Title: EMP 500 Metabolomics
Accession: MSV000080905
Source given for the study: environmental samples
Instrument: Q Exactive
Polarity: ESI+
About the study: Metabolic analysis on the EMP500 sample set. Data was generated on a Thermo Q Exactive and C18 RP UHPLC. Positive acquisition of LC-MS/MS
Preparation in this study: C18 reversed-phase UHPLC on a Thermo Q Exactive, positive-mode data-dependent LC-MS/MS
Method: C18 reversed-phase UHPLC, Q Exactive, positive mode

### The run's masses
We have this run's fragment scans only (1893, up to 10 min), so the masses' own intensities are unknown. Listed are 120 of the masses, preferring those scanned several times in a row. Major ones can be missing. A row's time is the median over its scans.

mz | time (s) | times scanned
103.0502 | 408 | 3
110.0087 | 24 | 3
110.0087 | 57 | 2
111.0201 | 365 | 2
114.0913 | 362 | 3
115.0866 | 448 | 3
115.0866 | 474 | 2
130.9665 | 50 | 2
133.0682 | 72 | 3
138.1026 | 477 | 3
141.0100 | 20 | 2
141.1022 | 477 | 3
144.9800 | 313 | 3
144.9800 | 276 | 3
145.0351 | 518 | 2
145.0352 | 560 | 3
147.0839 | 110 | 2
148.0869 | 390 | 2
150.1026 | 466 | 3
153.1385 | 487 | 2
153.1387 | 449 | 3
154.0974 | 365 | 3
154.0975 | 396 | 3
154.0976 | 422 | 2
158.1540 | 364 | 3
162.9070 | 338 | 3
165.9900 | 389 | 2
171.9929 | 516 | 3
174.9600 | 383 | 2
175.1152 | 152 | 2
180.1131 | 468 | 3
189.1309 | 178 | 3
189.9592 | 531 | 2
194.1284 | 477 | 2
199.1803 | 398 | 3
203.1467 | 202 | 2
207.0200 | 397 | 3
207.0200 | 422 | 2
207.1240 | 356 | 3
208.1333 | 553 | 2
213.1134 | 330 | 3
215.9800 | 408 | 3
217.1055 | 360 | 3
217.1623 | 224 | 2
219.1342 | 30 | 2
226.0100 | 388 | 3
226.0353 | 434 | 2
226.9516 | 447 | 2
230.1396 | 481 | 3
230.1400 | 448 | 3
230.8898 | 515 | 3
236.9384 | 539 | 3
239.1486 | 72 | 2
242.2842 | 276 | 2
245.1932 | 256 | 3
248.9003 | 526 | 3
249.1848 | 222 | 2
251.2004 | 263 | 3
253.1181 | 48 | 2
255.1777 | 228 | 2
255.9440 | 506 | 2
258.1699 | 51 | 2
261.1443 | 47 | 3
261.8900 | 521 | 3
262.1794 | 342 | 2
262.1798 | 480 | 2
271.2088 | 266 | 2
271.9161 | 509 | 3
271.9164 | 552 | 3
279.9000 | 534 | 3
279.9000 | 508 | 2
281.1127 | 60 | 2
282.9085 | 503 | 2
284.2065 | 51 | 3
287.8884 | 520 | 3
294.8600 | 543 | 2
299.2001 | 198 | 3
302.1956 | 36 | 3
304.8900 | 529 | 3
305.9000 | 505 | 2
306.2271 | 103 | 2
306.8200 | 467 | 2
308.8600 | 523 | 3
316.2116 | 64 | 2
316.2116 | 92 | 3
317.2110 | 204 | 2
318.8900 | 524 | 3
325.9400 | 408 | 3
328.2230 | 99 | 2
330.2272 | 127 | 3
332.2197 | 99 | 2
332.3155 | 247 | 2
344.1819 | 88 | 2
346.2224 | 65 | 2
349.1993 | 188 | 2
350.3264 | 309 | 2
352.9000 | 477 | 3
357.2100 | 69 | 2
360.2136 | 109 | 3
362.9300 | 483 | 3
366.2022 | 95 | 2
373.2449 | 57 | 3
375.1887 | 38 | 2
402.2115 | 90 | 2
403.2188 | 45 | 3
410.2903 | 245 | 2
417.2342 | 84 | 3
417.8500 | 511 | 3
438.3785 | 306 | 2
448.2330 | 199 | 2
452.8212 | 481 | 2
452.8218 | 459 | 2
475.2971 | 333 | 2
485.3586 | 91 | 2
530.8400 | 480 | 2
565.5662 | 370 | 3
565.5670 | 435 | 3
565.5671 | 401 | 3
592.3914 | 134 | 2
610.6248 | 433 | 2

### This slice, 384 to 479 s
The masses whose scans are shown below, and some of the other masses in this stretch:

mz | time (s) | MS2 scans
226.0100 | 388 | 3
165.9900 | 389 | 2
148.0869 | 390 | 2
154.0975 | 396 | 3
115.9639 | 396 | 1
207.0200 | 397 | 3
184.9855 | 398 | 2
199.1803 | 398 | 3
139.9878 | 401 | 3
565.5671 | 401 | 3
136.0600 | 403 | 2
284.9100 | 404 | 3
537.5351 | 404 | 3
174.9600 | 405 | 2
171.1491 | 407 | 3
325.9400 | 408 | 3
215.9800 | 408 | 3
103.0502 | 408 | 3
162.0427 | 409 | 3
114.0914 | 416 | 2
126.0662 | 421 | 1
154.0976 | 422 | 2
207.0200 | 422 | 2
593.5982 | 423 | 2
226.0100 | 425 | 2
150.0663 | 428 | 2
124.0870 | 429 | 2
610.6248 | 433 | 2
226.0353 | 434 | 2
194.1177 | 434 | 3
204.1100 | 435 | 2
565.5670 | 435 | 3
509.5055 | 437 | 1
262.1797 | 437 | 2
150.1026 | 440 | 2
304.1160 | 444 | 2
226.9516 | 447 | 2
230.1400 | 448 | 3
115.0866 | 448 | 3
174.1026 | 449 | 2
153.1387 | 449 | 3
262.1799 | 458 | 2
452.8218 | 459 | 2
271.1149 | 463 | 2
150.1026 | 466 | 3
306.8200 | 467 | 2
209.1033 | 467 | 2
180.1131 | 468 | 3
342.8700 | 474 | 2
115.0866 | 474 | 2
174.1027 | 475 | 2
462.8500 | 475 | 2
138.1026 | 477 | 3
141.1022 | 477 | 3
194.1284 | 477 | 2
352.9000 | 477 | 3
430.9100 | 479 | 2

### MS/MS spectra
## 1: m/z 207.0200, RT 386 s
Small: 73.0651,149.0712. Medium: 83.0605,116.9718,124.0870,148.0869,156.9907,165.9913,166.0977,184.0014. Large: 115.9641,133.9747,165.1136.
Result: No confident match or formula.

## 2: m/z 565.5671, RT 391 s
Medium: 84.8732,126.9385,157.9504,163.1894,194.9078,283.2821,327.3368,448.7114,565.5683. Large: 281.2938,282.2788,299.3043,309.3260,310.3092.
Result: Likely N-[2-(hexadecanoylamino)ethyl]octadecanamide, CCCCCCCCCCCCCCCCCC(=O)NCCNC(=O)CCCCCCCCCCCCCCC or a close isomer (C36H72N2O2, [M+H]+). Class: Fatty Acyls.
Fragment ions: 281.2938 = C18H37N2+; 282.2788 = C18H36NO+; 299.3043 = C18H39N2O+; 309.3260 = C20H41N2+; 310.3092 = C20H40NO+; 327.3368 = C20H43N2O+; 565.5683 = precursor

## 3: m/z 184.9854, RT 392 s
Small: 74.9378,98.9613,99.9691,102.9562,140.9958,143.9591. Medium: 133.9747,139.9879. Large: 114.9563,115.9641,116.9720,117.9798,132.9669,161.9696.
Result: Likely inorganic or metal-containing ion.

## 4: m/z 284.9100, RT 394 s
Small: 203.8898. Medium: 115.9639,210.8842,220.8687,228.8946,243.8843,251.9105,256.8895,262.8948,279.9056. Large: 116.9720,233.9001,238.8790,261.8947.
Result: Likely inorganic or metal-containing ion.

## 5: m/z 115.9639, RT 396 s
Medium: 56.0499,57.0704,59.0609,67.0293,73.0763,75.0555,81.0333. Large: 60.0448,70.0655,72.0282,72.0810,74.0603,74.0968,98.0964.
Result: No confident match or formula.

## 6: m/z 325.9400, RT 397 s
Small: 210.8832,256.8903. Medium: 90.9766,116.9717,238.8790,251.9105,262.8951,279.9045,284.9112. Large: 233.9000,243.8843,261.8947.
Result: Likely inorganic or metal-containing ion.

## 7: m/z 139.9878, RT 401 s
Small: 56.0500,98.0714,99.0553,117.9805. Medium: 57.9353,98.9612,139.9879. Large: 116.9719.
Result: Likely nickel adduct ion: NiC4H6N2+.

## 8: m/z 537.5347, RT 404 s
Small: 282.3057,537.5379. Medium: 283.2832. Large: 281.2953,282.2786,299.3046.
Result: [M+H]+ of C34H68N2O2; a weak lead is N-[2-(hexadecanoylamino)ethyl]hexadecanamide, CCCCCCCCCCCCCCCC(=O)NCCNC(=O)CCCCCCCCCCCCCCC or something close to it. Class: Fatty Acyls.
Fragment ions: 281.2953 = C18H37N2+; 282.2786 = C18H36NO+; 299.3046 = C18H39N2O+; 537.5379 = precursor

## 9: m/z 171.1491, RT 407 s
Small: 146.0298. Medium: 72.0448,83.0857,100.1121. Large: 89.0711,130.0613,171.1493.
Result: C9H19N2O+; most likely C9H18N2O as [M+H]+. No structure assigned.

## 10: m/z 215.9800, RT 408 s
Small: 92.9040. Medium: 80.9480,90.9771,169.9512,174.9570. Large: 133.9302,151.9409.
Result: Likely inorganic or metal-containing ion.

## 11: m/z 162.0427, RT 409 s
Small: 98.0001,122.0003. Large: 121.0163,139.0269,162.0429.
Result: Likely calcium adduct ion: CaC2H10N4O2+.

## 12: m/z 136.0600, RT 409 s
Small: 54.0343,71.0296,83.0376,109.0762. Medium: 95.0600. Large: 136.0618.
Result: Ion formula probably C4H10NO4+. A better scan would help confirm this.

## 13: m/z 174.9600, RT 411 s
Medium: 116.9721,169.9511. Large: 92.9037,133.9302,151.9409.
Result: Likely inorganic or metal-containing ion.

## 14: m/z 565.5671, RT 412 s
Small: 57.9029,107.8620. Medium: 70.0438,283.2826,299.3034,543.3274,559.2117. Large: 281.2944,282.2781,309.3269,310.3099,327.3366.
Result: Likely N-[2-(hexadecanoylamino)ethyl]octadecanamide, CCCCCCCCCCCCCCCCCC(=O)NCCNC(=O)CCCCCCCCCCCCCCC or a close isomer (C36H72N2O2, [M+H]+). Class: Fatty Acyls.
Fragment ions: 281.2944 = C18H37N2+; 282.2781 = C18H36NO+; 309.3269 = C20H41N2+; 310.3099 = C20H40NO+; 327.3366 = C20H43N2O+

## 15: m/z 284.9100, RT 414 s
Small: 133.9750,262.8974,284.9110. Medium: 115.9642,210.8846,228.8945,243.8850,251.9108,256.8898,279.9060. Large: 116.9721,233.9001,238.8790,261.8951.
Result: Likely inorganic or metal-containing ion.

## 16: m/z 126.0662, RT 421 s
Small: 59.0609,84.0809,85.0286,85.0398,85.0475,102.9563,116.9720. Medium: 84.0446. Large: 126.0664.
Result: Composition C5H8N3O+; not identified further. Class: Diazines.
Fragment ions: 59.0609 = C2H7N2+ loss of C3HNO; 84.0446 = C4H6NO+ loss of CH2N2; 85.0398 = C3H5N2O+ loss of C2H3N; 126.0664 = precursor

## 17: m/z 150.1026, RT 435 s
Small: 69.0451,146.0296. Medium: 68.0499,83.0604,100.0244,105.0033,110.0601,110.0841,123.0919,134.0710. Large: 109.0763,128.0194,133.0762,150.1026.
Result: Composition C8H12N3+; not identified further.
Fragment ions: 68.0499 = C4H6N+ loss of C4H6N2; 69.0451 = C3H5N2+ loss of C5H7N; 83.0604 = C4H7N2+ loss of C4H5N; 109.0763 = C6H9N2+ loss of C2H3N; 123.0919 = C7H11N2+ loss of HCN; 133.0762 = C8H9N2+ loss of NH3; 134.0710 = C7H8N3+ loss of CH4; 150.1026 = precursor

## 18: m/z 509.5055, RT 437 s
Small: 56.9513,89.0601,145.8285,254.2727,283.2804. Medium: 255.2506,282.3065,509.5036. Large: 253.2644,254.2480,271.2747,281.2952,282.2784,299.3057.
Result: C32H65N2O2+; most likely C32H64N2O2 as [M+H]+. No structure assigned. Class: Fatty Acyls.
Chance of each structure for C32H64N2O2 [M+H]+: N-[2-(tetradecanoylamino)ethyl]hexadecanamide, CCCCCCCCCCCCCCCC(=O)NCCNC(=O)CCCCCCCCCCCCC (0.50); not listed (0.50)
Fragment ions: 253.2644 = C16H33N2+; 254.2480 = C16H32NO+; 271.2747 = C16H35N2O+; 281.2952 = C18H37N2+; 282.2784 = C18H36NO+; 299.3057 = C18H39N2O+; 509.5036 = precursor

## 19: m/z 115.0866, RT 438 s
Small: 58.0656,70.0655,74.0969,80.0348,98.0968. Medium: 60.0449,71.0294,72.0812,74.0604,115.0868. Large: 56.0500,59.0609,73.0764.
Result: C5H11N2O+; most likely C5H10N2O as [M+H]+. No structure assigned.
Chance of each structure for C5H10N2O [M+H]+: N-(1-aminopropylidene)acetamide, CCC(N)=NC(C)=O (0.11); N-ethanimidoyl-N-methylacetamide, CC(=N)N(C)C(C)=O (0.05); not listed (0.84)
Fragment ions: 56.0500 = C3H6N+ loss of C2H5NO; 59.0609 = C2H7N2+ loss of C3H4O; 60.0449 = C2H6NO+ loss of C3H5N; 70.0655 = C4H8N+ loss of CH3NO; 72.0812 = C4H10N+ loss of HNCO; 73.0764 = C3H9N2+ loss of C2H2O; 74.0604 = C3H8NO+ loss of C2H3N; 115.0868 = precursor

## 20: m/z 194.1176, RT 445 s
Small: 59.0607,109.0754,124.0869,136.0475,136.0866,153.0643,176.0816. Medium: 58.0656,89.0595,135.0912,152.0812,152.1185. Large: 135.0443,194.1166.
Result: Composition C11H16NO2+; not identified further.
Chance of each structure for C11H16NO2 [M]+: (4-carboxyphenyl)methyl-trimethylazanium, C[N+](C)(C)Cc1ccc(C(=O)O)cc1 (0.41); not listed (0.59)
Fragment ions: 58.0656 = C3H8N+; 135.0443 = C8H7O2+ loss of C3H9N; 194.1166 = precursor

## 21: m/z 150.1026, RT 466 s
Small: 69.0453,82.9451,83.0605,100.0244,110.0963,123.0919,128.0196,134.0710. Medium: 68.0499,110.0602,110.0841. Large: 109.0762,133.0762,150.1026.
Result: Composition C8H12N3+; not identified further.
Fragment ions: 68.0499 = C4H6N+ loss of C4H6N2; 69.0453 = C3H5N2+ loss of C5H7N; 83.0605 = C4H7N2+ loss of C4H5N; 109.0762 = C6H9N2+ loss of C2H3N; 110.0963 = C7H12N+ loss of CN2; 123.0919 = C7H11N2+ loss of HCN; 133.0762 = C8H9N2+ loss of NH3; 134.0710 = C7H8N3+ loss of CH4; 150.1026 = precursor

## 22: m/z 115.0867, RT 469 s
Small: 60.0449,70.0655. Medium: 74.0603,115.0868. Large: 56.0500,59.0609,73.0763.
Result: C5H11N2O+; most likely C5H10N2O as [M+H]+. No structure assigned.
Chance of each structure for C5H10N2O [M+H]+: N-(1-aminopropylidene)acetamide, CCC(N)=NC(C)=O (0.11); N-ethanimidoyl-N-methylacetamide, CC(=N)N(C)C(C)=O (0.05); not listed (0.84)
Fragment ions: 56.0500 = C3H6N+ loss of C2H5NO; 59.0609 = C2H7N2+ loss of C3H4O; 60.0449 = C2H6NO+ loss of C3H5N; 70.0655 = C4H8N+ loss of CH3NO; 73.0763 = C3H9N2+ loss of C2H2O; 74.0603 = C3H8NO+ loss of C2H3N; 115.0868 = precursor

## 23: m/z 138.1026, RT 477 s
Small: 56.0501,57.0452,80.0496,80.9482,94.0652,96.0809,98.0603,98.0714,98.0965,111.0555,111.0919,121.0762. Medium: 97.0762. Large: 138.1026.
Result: Composition C7H12N3+; not identified further.
Fragment ions: 56.0501 = C3H6N+ loss of C4H6N2; 57.0452 = C2H5N2+ loss of C5H7N; 80.0496 = C5H6N+ loss of C2H6N2; 94.0652 = C6H8N+ loss of CH4N2; 96.0809 = C6H10N+ loss of CH2N2; 97.0762 = C5H9N2+ loss of C2H3N; 98.0714 = C4H8N3+ loss of C3H4; 98.0965 = C6H12N+ loss of CN2; 111.0919 = C6H11N2+ loss of HCN; 121.0762 = C7H9N2+ loss of NH3; 138.1026 = precursor

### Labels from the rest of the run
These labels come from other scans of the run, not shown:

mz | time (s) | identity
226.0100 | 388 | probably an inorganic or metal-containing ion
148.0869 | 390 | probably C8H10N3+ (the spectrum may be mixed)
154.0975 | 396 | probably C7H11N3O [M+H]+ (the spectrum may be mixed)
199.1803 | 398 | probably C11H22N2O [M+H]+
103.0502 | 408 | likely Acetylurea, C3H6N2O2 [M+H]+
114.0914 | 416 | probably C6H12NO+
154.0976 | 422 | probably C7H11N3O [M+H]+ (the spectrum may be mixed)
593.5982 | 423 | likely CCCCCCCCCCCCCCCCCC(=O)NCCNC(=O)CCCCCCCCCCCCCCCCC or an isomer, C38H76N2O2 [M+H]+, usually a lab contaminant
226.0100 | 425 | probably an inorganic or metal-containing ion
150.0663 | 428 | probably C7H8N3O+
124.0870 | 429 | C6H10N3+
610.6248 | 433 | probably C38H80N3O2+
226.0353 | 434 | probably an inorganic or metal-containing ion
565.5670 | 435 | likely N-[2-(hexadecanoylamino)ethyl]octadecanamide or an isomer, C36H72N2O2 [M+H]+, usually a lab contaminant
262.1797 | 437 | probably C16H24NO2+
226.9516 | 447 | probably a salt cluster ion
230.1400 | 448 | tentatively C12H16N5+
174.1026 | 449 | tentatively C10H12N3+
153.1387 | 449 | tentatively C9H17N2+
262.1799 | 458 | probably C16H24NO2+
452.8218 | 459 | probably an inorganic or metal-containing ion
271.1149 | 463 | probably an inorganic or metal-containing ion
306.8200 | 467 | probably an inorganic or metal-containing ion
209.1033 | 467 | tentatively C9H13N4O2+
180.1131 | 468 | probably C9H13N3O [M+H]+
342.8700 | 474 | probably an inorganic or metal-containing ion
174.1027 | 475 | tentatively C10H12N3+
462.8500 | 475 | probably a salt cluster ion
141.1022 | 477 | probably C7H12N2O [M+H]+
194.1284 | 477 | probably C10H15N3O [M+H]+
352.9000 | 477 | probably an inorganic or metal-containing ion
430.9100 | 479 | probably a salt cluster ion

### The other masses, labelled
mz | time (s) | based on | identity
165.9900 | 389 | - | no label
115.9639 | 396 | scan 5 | no label
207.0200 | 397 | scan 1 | no label
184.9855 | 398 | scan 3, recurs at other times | probably an inorganic or metal-containing ion (perhaps background, or a peak's tail)
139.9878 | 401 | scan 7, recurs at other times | probably a nickel adduct ion (perhaps background, or a peak's tail)
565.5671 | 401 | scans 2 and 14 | likely N-[2-(hexadecanoylamino)ethyl]octadecanamide or an isomer, C36H72N2O2 [M+H]+, usually a lab contaminant
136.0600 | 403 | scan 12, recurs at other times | tentatively C4H10NO4+ (perhaps background, or a peak's tail)
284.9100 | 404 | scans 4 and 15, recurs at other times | probably an inorganic or metal-containing ion (perhaps background, or a peak's tail)
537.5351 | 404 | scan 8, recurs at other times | tentatively N-[2-(hexadecanoylamino)ethyl]hexadecanamide or an isomer, C34H68N2O2 [M+H]+, usually a lab contaminant (perhaps background, or a peak's tail)
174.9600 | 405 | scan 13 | probably an inorganic or metal-containing ion
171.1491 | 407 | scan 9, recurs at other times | probably C9H18N2O [M+H]+ (perhaps background, or a peak's tail)
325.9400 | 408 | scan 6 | probably an inorganic or metal-containing ion
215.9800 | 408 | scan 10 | probably an inorganic or metal-containing ion
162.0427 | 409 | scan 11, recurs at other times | probably a calcium adduct ion (perhaps background, or a peak's tail)
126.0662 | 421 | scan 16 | C5H8N3O+
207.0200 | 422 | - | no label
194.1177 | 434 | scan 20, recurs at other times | C11H16NO2+ (perhaps background, or a peak's tail)
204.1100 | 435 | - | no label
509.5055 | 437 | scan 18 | probably C32H64N2O2 [M+H]+
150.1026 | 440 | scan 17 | C8H12N3+
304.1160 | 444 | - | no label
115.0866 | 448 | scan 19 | probably C5H10N2O [M+H]+
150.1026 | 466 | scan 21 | C8H12N3+
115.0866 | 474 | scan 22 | probably C5H10N2O [M+H]+
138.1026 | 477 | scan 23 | C7H12N3+